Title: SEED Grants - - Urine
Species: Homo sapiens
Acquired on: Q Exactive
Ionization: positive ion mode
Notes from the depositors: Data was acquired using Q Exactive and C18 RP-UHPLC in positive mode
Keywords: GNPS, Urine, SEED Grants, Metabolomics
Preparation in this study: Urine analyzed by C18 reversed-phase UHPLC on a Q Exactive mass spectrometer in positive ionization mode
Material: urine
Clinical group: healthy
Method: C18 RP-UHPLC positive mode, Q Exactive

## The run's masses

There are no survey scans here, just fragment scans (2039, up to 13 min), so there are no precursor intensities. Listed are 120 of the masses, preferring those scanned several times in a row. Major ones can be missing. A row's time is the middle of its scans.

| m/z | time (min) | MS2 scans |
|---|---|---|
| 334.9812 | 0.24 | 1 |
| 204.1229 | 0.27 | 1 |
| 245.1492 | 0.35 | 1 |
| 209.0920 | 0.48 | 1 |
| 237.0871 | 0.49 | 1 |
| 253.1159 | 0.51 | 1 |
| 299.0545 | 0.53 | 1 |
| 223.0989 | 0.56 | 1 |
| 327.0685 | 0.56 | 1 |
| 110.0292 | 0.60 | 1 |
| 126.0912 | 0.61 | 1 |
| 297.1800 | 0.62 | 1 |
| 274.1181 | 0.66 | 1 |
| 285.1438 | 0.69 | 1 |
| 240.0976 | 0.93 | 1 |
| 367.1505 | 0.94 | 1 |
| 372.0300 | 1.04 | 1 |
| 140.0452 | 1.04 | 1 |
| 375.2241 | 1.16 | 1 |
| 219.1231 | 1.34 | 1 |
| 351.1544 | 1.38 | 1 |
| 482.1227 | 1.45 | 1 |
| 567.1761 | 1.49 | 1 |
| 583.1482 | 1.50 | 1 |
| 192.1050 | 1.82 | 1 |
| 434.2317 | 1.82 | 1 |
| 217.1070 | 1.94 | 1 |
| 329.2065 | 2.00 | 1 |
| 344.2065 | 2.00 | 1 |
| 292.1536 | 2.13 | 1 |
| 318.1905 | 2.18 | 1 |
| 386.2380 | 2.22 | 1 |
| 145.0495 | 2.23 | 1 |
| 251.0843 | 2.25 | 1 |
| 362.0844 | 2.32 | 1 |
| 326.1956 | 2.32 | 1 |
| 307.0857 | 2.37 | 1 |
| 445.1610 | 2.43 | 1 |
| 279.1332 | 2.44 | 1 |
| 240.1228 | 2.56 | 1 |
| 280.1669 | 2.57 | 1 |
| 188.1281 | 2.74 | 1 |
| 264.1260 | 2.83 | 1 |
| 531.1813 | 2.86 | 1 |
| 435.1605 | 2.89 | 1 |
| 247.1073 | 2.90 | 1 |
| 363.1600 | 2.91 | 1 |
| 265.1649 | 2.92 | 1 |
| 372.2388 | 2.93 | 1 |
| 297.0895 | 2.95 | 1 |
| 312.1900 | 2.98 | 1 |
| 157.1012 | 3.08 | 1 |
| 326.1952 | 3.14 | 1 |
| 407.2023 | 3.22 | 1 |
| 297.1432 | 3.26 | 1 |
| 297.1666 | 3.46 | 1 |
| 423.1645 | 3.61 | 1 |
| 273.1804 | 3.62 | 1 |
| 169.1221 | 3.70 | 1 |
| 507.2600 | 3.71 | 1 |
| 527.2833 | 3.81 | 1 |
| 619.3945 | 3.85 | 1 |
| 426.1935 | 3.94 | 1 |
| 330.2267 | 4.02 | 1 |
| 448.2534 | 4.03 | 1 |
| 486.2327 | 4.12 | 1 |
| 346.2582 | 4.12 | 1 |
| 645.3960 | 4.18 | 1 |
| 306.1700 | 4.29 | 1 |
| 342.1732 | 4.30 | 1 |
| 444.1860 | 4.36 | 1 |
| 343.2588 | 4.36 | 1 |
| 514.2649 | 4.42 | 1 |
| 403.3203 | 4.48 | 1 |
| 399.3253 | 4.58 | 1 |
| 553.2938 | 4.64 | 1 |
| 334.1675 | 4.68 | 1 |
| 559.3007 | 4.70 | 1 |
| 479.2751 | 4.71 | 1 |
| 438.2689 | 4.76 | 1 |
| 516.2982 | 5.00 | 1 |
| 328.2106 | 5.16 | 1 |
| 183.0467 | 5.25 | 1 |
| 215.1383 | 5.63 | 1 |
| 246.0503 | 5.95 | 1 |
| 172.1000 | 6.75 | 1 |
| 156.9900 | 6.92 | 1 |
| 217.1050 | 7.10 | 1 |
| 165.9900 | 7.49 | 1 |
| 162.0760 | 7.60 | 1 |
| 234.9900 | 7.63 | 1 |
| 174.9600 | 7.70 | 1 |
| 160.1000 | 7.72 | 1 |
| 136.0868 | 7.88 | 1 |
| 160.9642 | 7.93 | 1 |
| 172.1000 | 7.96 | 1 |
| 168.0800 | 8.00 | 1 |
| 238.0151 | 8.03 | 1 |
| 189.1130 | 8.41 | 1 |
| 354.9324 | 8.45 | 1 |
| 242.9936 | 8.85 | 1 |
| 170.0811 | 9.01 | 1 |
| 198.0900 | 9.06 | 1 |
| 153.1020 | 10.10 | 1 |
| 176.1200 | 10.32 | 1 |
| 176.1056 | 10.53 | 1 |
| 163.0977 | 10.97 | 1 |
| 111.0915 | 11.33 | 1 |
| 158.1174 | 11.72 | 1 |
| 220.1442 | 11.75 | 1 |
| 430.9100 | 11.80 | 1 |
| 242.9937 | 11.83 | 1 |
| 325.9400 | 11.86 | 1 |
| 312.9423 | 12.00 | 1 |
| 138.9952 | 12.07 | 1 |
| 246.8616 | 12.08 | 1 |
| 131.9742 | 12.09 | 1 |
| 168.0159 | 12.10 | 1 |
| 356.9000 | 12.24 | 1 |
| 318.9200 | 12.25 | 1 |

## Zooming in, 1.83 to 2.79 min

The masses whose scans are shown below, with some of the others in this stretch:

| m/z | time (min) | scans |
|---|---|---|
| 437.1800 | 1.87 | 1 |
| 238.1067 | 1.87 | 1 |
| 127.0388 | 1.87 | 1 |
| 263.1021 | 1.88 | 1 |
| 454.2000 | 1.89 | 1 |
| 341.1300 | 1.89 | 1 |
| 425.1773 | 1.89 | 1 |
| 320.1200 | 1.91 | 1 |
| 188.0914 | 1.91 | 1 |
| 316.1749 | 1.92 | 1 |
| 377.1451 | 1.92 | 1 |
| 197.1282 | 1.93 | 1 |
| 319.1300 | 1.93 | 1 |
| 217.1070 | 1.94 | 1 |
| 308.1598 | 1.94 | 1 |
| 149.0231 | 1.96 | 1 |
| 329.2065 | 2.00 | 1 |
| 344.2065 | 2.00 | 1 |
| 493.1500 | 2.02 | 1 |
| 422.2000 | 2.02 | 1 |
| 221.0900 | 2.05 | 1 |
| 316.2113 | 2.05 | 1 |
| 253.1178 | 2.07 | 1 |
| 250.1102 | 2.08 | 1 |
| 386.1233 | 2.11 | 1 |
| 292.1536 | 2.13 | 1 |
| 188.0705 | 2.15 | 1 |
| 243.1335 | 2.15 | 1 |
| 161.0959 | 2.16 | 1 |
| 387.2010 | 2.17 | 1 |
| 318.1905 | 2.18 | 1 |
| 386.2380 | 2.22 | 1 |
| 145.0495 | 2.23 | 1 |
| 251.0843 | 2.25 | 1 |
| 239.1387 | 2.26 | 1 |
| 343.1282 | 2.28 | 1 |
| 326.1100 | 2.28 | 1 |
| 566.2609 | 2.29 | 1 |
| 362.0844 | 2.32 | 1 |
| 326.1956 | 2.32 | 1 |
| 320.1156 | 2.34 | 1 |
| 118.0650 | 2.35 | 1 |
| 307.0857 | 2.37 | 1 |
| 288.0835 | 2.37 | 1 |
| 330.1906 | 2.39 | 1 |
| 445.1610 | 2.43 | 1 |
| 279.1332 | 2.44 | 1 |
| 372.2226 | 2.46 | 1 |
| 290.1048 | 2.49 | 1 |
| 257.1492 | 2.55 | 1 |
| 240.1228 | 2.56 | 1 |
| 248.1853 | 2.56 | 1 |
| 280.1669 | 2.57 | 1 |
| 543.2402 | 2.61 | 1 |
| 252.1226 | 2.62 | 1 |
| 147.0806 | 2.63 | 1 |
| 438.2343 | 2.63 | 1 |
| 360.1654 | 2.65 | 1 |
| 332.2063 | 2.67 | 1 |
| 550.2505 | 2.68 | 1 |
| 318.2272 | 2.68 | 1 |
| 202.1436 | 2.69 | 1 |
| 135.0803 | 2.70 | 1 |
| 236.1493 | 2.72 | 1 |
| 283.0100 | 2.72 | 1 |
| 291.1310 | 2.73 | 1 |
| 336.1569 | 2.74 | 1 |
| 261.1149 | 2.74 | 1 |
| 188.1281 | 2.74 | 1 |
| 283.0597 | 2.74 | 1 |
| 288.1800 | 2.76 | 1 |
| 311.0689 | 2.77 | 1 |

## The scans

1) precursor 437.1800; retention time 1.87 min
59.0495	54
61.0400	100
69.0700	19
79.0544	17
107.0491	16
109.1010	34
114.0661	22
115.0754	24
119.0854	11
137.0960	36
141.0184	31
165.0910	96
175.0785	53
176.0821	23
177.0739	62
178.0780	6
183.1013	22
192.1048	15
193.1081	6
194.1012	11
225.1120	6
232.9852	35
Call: Small ions: 141.0184 C6H5O4+, 137.0960 C9H13O+, 119.0854 C9H11+, 115.0754 C6H11O2+, 114.0661 C4H8N3O+, 109.1010 C8H13+, 107.0491 C7H7O+, 79.0544 C6H7+, 69.0700 C5H9+, 59.0495 C3H7O+. No formula scored well. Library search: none.

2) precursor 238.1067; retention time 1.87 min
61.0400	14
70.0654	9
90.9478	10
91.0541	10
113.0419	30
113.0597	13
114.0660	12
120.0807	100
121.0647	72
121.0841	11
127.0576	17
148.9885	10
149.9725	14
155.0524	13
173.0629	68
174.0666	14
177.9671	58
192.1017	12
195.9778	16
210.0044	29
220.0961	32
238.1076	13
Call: C12H16NO4+; most likely C12H15NO4 as [M+H]+. No structure assigned. Some main peaks are unassigned, so the spectrum may be mixed.

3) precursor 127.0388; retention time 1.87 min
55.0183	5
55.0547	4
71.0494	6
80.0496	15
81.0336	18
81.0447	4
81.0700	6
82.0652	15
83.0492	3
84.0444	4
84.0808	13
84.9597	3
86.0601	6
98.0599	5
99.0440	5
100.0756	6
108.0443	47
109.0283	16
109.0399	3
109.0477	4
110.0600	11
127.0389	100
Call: Mass differences fit H2O to 109.0283, CO to 99.0440, CH2O2 to 81.0336. Small ions: 109.0283 C6H5O2+, 99.0440 C5H7O2+, 83.0492 C5H7O+, 81.0447 C4H5N2+, 81.0336 C5H5O+, 71.0494 C4H7O+, 55.0547 C4H7+, 55.0183 C3H3O+. No formula scored well. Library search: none.

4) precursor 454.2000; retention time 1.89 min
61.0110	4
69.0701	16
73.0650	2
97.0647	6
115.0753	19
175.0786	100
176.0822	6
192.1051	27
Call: Small ions: 115.0753 C6H11O2+, 97.0647 C6H9O+, 69.0701 C5H9+. Candidate ion formulas, none certain: C21H32N3O6S+ 0.44. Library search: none.

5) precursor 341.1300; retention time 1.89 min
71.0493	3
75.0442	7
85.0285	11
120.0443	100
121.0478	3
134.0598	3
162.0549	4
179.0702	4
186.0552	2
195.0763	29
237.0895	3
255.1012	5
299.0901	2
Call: Small ions: 85.0285 C4H5O2+, 75.0442 C3H7O2+. No formula scored well. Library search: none.

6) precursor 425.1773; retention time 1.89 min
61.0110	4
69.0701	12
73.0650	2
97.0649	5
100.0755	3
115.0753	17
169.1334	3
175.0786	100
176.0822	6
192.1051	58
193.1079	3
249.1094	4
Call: The ion is C19H30NaO9+. Another ion of the same compound would help confirm this. Some main peaks are unassigned, so the spectrum may be mixed.

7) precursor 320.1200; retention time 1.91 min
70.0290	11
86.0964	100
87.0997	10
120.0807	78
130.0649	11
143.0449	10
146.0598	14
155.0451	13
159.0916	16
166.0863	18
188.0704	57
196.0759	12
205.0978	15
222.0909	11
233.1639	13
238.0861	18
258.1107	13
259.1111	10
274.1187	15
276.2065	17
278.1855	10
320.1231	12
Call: Small ions: 159.0916 C10H11N2+, 155.0451 C6H7N2O3+, 143.0449 C5H7N2O3+, 130.0649 C9H8N+, 120.0807 C8H10N+, 86.0964 C5H12N+, 70.0290 C3H4NO+. Often a marker: 159.0916 (tryptophan immonium), 120.0807 (phenylalanine immonium), 86.0964 (leucine or isoleucine immonium); isomers are possible. No formula scored well. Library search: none.

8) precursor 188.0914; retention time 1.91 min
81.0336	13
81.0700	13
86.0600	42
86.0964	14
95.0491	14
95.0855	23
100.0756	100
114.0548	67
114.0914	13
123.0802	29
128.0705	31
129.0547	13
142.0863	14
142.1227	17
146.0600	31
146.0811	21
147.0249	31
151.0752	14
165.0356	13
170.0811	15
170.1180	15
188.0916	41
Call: C8H14NO4+; most likely C8H13NO4 as [M+H]+. No structure assigned.
Annotated peaks: 188.0916 precursor; 170.0811 C8H12NO3+ (loss of H2O); 146.0811 C6H12NO3+ (loss of C2H2O); 142.0863 C7H12NO2+ (loss of CH2O2); 129.0547 C6H9O3+ (loss of C2H5NO); 128.0705 C6H10NO2+ (loss of C2H4O2); 114.0914 C6H12NO+ (loss of C2H2O3); 114.0548 C5H8NO2+ (loss of C3H6O2); 100.0756 C5H10NO+ (loss of C3H4O3); 95.0855 C7H11+ (loss of CH3NO4); 95.0491 C6H7O+ (loss of C2H7NO3); 86.0964 C5H12N+; 86.0600 C4H8NO+; 81.0700 C6H9+; 81.0336 C5H5O+

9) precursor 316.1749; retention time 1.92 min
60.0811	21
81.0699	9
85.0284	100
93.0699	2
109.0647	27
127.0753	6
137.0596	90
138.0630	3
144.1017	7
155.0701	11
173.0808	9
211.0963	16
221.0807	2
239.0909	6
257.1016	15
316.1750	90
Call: [M+H]+ of CAR 8:2;O2, C15H25NO6 (rule-based lipid annotation).
Annotated peaks: 316.1750 precursor; 257.1016 C12H17O6+ (loss of C3H9N); 239.0909 C12H15O5+; 211.0963 C11H15O4+; 173.0808 C8H13O4+; 155.0701 C8H11O3+; 144.1017 C7H14NO2+; 137.0596 C8H9O2+; 127.0753 C7H11O2+; 109.0647 C7H9O+; 85.0284 C4H5O2+; 81.0699 C6H9+; 60.0811 C3H10N+

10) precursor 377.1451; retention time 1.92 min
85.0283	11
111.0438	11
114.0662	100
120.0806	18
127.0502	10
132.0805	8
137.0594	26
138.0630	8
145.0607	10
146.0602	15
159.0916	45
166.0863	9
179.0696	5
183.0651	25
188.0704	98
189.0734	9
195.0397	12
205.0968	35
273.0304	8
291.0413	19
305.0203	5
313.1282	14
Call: [M+H]+ of C17H20N4O6; probably NC(CC(=O)O)C(=O)NCC(=O)NC(Cc1c[nH]c2ccccc12)C(=O)O or a near isomer.
Annotated peaks: 313.1282 C16H17N4O3+ (loss of CH2O2 + H2O); 205.0968 C11H13N2O2+; 195.0397 C8H7N2O4+; 188.0704 C11H10NO2+; 183.0651 C9H11O4+; 179.0696 C10H11O3+; 166.0863 C9H12NO2+; 159.0916 C10H11N2+; 146.0602 C9H8NO+; 145.0607 C5H9N2O3+; 137.0594 C8H9O2+; 132.0805 C9H10N+; 127.0502 C5H7N2O2+; 120.0806 C8H10N+; 114.0662 C4H8N3O+; 111.0438 C6H7O2+; 85.0283 C4H5O2+

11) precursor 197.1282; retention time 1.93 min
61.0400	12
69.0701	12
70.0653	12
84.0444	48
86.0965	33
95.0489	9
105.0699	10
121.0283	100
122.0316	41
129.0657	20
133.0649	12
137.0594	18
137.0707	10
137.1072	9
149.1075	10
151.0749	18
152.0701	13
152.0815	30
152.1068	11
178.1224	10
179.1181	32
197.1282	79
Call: Tentative composition C10H17N2O2+.
Annotated peaks: 197.1282 precursor; 179.1181 C10H15N2O+ (loss of H2O); 152.1068 C9H14NO+ (loss of CH3NO); 152.0701 C8H10NO2+ (loss of C2H7N); 151.0749 C9H11O2+ (loss of CH6N2); 149.1075 C9H13N2+ (loss of CH4O2); 137.1072 C8H13N2+ (loss of C2H4O2); 137.0707 C7H9N2O+ (loss of C3H8O); 137.0594 C8H9O2+ (loss of C2H8N2); 133.0649 C9H9O+; 129.0657 C5H9N2O2+ (loss of C5H8); 105.0699 C8H9+ (loss of C2H8N2O2); 95.0489 C6H7O+; 86.0965 C5H12N+; 84.0444 C4H6NO+; 70.0653 C4H8N+; 69.0701 C5H9+

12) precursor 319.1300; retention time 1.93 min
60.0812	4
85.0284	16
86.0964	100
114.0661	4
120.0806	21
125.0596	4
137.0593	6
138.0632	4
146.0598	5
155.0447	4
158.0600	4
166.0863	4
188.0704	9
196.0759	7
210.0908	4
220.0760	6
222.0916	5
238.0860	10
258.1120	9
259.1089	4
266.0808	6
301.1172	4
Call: Probably not a sample metabolite as such: calcium adduct ion, CaC13H24N2O3Na+.

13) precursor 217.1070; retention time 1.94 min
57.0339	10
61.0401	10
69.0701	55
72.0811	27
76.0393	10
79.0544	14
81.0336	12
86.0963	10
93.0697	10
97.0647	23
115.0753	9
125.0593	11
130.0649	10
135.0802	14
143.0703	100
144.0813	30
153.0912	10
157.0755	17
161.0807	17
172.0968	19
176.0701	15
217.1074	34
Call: Tentative composition C10H17O5+.
Annotated peaks: 217.1074 precursor; 161.0807 C7H13O4+ (loss of C3H4O); 153.0912 C9H13O2+ (loss of CH2O2 + H2O); 143.0703 C7H11O3+ (loss of C3H6O2); 135.0802 C9H11O+; 125.0593 C7H9O2+ (loss of C3H8O3); 115.0753 C6H11O2+; 97.0647 C6H9O+; 93.0697 C7H9+; 81.0336 C5H5O+; 79.0544 C6H7+; 69.0701 C5H9+; 57.0339 C3H5O+

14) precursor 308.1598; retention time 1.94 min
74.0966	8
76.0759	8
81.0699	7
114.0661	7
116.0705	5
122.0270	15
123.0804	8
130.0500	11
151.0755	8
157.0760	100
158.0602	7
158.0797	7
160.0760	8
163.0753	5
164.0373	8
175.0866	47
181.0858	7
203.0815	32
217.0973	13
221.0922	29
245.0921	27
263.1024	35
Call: Mass differences fit C2H7N to 263.1024, C3H9NO2 to 217.0973. Candidate ion formulas, none certain: C15H22N3O4+ 0.61. Top candidate: [M+H]+ of C15H21N3O4. Under C15H22N3O4+: assigned product ions: 263.1024 C13H15N2O4+, 245.0921 C13H13N2O3+, 221.0922 C11H13N2O3+, 217.0973 C12H13N2O2+, 203.0815 C11H11N2O2+, 181.0858 C10H13O3+, 175.0866 C10H11N2O+, 163.0753 C10H11O2+, 160.0760 C10H10NO+, 158.0602 C10H8NO+, 157.0760 C10H9N2+, 151.0755 C9H11O2+, 130.0500 C5H8NO3+, 123.0804 C8H11O+, 116.0705 C5H10NO2+, 114.0661 C4H8N3O+, 81.0699 C6H9+, 76.0759 C3H10NO+, 74.0966 C4H12N+. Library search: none.

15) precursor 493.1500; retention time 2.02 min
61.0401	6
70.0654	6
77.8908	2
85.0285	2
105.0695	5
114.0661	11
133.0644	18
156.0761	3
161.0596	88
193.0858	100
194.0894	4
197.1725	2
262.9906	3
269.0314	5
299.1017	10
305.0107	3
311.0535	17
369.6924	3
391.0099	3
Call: Tentative composition C27H25O9+.
Annotated peaks: 311.0535 C17H11O6+; 193.0858 C11H13O3+; 161.0596 C10H9O2+; 133.0644 C9H9O+; 105.0695 C8H9+

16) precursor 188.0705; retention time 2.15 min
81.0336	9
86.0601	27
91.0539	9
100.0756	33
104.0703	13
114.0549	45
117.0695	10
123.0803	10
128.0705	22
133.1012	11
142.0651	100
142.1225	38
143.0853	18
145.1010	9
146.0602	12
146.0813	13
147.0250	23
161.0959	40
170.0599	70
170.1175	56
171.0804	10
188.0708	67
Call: The ion is C11H10NO2+. May be an in-source fragment.

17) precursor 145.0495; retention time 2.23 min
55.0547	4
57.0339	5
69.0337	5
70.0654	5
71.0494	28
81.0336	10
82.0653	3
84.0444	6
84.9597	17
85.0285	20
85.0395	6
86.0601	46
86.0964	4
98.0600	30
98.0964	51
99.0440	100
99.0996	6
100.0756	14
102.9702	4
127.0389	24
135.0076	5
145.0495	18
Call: The ion is C6H9O4+.
Annotated peaks: 145.0495 precursor; 127.0389 C6H7O3+ (loss of H2O); 99.0440 C5H7O2+ (loss of CH2O2); 85.0285 C4H5O2+ (loss of C2H4O2); 81.0336 C5H5O+ (loss of CH2O2 + H2O); 71.0494 C4H7O+ (loss of C2H2O3); 69.0337 C4H5O+ (loss of C2H4O3); 57.0339 C3H5O+ (loss of C3H4O3); 55.0547 C4H7+ (loss of C2H2O4)

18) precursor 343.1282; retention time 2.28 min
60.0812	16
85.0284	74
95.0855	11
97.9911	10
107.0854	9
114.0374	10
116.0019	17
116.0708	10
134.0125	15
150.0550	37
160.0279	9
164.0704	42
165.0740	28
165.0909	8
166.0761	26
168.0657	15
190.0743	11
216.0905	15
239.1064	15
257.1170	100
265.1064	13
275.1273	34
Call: Small ions: 168.0657 C8H10NO3+, 116.0708 C5H10NO2+, 107.0854 C8H11+, 95.0855 C7H11+, 85.0284 C4H5O2+, 60.0812 C3H10N+. Often a marker: 85.0284 (the acylcarnitine marker); isomers are possible. No formula scored well. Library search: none.

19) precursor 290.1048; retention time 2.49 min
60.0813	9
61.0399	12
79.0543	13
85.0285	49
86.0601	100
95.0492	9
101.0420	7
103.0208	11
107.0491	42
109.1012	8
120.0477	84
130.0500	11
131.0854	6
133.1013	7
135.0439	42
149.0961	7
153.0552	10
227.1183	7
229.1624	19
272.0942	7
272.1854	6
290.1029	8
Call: Tentative composition C12H20NO5S+.
Annotated peaks: 290.1029 precursor; 272.0942 C12H18NO4S+ (loss of H2O); 153.0552 C8H9O3+; 149.0961 C10H13O+; 135.0439 C8H7O2+; 133.1013 C10H13+; 131.0854 C10H11+; 130.0500 C5H8NO3+; 120.0477 C4H10NOS+; 109.1012 C8H13+; 107.0491 C7H7O+; 103.0208 C4H7OS+; 101.0420 C5H9S+; 95.0492 C6H7O+; 86.0601 C4H8NO+; 85.0285 C4H5O2+; 79.0543 C6H7+; 60.0813 C3H10N+

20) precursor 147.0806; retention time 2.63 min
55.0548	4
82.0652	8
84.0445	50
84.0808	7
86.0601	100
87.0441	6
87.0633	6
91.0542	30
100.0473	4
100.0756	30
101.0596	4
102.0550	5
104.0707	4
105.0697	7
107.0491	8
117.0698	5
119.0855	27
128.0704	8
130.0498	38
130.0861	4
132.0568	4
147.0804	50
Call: Tentative composition C10H11O+. Some main peaks are unassigned, so the spectrum may be mixed.

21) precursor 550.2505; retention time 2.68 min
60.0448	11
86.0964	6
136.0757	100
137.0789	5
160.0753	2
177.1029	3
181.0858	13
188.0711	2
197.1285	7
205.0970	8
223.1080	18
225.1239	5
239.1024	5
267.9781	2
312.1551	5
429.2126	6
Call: C25H36N5O9+; most likely C25H35N5O9 as [M+H]+. No structure assigned. Likely class: Polypeptides.
Possible structures for C25H35N5O9 [M+H]+ (probability): CC(C)CC(NC(=O)C1CCC(=O)N1)C(=O)NC(CO)C(=O)NC(Cc1ccc(O)cc1)C(=O)NCC(=O)O (in silico) (12%); CCC(C)C(NC(=O)C1CCC(=O)N1)C(=O)NC(CO)C(=O)NC(Cc1ccc(O)cc1)C(=O)NCC(=O)O (in silico) (4%); none of these (84%)
Annotated peaks: 312.1551 C14H22N3O5+; 239.1024 C11H15N2O4+; 225.1239 C11H17N2O3+; 223.1080 C11H15N2O3+; 205.0970 C11H13N2O2+; 197.1285 C10H17N2O2+; 181.0858 C10H13O3+; 136.0757 C8H10NO+; 86.0964 C5H12N+; 60.0448 C2H6NO+

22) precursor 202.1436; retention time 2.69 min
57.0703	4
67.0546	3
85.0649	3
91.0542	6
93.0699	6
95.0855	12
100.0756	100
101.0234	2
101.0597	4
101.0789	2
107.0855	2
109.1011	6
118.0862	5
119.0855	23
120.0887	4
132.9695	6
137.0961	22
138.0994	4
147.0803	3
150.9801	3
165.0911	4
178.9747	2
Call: C10H20NO3+; most likely C10H19NO3 as [M+H]+. No structure assigned.
Annotated peaks: 137.0961 C9H13O+; 119.0855 C9H11+; 118.0862 C5H12NO2+ (loss of C5H8O); 109.1011 C8H13+ (loss of C2H7NO3); 100.0756 C5H10NO+; 95.0855 C7H11+; 93.0699 C7H9+; 91.0542 C7H7+

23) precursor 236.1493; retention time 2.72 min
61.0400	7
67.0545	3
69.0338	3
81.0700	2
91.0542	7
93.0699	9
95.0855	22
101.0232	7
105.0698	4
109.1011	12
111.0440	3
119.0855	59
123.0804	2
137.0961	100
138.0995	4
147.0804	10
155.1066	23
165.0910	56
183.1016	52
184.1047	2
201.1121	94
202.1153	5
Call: C10H22NO5+; most likely C10H18O5 as [M+NH4]+. No structure assigned. Likely class: Hydroxy acids and derivatives.
Possible structures for C10H18O5 [M+NH4]+ (probability): Hydroxysebacic acid, O=C(O)CCCCCCC(O)CC(=O)O (20%); 4-hydroxydecanedioic acid, O=C(O)CCCCCC(O)CCC(=O)O (4%); none of these (76%)
Annotated peaks: 201.1121 C10H17O4+ (loss of H2O + NH3); 183.1016 C10H15O3+ (loss of 2 H2O + NH3); 165.0910 C10H13O2+; 155.1066 C9H15O2+; 147.0804 C10H11O+; 137.0961 C9H13O+; 119.0855 C9H11+; 109.1011 C8H13+; 105.0698 C8H9+; 101.0232 C4H5O3+; 95.0855 C7H11+; 93.0699 C7H9+; 91.0542 C7H7+

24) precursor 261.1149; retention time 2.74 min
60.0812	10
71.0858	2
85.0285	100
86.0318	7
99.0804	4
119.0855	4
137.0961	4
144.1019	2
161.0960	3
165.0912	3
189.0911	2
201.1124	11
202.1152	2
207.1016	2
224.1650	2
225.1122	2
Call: The ion is C12H21O4S+. Another ion of the same compound would help confirm this.
Annotated peaks: 201.1124 C10H17O4+ (loss of C2H4S); 137.0961 C9H13O+; 99.0804 C6H11O+; 85.0285 C4H5O2+

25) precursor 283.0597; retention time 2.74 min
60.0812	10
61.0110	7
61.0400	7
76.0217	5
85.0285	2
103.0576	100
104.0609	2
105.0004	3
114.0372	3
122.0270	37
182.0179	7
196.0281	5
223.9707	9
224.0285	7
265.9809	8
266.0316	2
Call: C9H19N2O2S3+; most likely C9H18N2O2S3 as [M+H]+. No structure assigned.
Possible structures for C9H18N2O2S3 [M+H]+ (probability): CSCCCCNC(=S)SCC(N)C(=O)O (44%); none of these (56%)
Annotated peaks: 196.0281 C6H14NS3+ (loss of C3H5NO2); 122.0270 C3H8NO2S+; 103.0576 C5H11S+; 76.0217 C2H6NS+; 61.0110 C2H5S+; 60.0812 C3H10N+

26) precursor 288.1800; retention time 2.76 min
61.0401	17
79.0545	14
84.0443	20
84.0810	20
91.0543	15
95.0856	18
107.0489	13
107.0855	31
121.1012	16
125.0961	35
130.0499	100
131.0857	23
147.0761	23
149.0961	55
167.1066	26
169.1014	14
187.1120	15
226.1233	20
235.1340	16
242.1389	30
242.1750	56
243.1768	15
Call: The ion is C14H26NO5+.
Annotated peaks: 242.1750 C13H24NO3+ (loss of CH2O2); 242.1389 C12H20NO4+ (loss of C2H6O); 187.1120 C13H15O+; 169.1014 C13H13+; 167.1066 C10H15O2+; 149.0961 C10H13O+; 131.0857 C10H11+; 130.0499 C5H8NO3+; 125.0961 C8H13O+; 121.1012 C9H13+; 107.0855 C8H11+; 107.0489 C7H7O+; 95.0856 C7H11+; 91.0543 C7H7+; 84.0810 C5H10N+; 84.0443 C4H6NO+; 79.0545 C6H7+

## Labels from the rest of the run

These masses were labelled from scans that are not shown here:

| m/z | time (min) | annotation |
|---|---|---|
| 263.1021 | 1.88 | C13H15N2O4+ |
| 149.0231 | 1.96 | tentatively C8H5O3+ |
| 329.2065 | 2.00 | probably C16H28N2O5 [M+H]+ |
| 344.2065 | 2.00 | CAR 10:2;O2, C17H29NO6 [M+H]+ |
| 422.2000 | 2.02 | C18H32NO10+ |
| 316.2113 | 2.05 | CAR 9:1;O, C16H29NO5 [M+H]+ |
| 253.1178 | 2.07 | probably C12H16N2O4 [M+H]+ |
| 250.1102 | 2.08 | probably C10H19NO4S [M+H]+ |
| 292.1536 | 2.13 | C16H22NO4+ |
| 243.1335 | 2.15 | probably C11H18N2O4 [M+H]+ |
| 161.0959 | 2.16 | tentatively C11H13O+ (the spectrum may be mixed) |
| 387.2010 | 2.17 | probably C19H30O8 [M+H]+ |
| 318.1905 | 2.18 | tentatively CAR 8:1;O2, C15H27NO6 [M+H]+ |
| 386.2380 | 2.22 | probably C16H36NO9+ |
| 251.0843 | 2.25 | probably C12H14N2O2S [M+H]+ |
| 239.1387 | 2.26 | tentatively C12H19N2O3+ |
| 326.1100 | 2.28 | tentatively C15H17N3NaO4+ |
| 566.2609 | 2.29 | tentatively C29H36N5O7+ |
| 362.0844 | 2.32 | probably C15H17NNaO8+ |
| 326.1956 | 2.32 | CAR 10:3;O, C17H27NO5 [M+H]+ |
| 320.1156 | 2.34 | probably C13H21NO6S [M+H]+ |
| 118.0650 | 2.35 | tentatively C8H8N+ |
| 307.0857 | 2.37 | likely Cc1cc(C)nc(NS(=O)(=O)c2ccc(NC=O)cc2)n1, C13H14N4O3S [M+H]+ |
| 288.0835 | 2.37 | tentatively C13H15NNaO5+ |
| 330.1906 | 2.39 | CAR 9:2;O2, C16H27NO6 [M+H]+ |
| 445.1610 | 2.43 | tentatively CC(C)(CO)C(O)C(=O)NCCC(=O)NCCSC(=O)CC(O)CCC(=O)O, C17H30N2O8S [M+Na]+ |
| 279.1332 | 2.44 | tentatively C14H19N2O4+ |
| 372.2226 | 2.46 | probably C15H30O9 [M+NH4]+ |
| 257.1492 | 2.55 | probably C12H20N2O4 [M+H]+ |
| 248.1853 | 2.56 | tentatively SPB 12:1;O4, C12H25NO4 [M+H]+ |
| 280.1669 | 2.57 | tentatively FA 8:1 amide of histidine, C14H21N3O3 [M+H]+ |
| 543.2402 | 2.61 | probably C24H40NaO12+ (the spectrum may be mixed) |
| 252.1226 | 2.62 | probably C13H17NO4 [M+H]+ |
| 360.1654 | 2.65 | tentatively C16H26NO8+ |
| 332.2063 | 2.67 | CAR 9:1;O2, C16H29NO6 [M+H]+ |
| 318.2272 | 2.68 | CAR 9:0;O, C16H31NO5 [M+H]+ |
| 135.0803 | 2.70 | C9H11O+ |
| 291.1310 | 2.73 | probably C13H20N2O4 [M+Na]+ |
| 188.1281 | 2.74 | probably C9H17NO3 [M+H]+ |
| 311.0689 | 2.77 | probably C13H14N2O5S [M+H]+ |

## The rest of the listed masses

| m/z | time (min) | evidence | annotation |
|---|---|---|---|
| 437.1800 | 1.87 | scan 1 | unknown |
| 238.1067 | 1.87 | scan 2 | probably C12H15NO4 [M+H]+ (the spectrum may be mixed) |
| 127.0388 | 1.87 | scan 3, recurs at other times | unknown (perhaps background, or a peak's tail) |
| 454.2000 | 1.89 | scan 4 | unknown |
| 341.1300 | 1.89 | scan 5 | unknown |
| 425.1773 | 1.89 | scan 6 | probably C19H30NaO9+ (the spectrum may be mixed) |
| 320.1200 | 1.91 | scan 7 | unknown |
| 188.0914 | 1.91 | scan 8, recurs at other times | probably C8H13NO4 [M+H]+ (perhaps background, or a peak's tail) |
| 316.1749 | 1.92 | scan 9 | CAR 8:2;O2, C15H25NO6 [M+H]+ |
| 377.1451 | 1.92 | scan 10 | likely NC(CC(=O)O)C(=O)NCC(=O)NC(Cc1c[nH]c2ccccc12)C(=O)O or an isomer, C17H20N4O6 [M+H]+ |
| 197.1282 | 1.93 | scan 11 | tentatively C10H17N2O2+ |
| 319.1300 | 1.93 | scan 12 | probably a calcium adduct ion |
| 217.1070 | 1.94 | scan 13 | tentatively C10H17O5+ |
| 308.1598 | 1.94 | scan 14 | unknown |
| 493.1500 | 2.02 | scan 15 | tentatively C27H25O9+ |
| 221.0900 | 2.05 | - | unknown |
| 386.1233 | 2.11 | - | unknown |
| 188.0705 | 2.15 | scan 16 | probably C11H10NO2+ |
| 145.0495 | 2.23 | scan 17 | C6H9O4+ |
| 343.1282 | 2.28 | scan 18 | unknown |
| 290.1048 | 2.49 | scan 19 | tentatively C12H20NO5S+ |
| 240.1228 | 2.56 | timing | probably [M+H-NH3]+ of the molecule that gives 257.1492 (C12H20N2O4) |
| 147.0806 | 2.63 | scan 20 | tentatively C10H11O+ (the spectrum may be mixed) |
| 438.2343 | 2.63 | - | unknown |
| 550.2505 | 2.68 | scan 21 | probably C25H35N5O9 [M+H]+ |
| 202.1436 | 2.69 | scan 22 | probably C10H19NO3 [M+H]+ |
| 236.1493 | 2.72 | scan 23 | probably C10H18O5 [M+NH4]+ |
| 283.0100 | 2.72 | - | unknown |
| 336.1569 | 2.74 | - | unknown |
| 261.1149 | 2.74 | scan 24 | probably C12H21O4S+ |
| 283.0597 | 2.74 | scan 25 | probably C9H18N2O2S3 [M+H]+ |
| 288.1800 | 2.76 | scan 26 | C14H26NO5+ |

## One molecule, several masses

- At 2.55 min, 2 masses probably come from one molecule, C12H20N2O4: 257.1492 [M+H]+ and 240.1228 [M+H-NH3]+.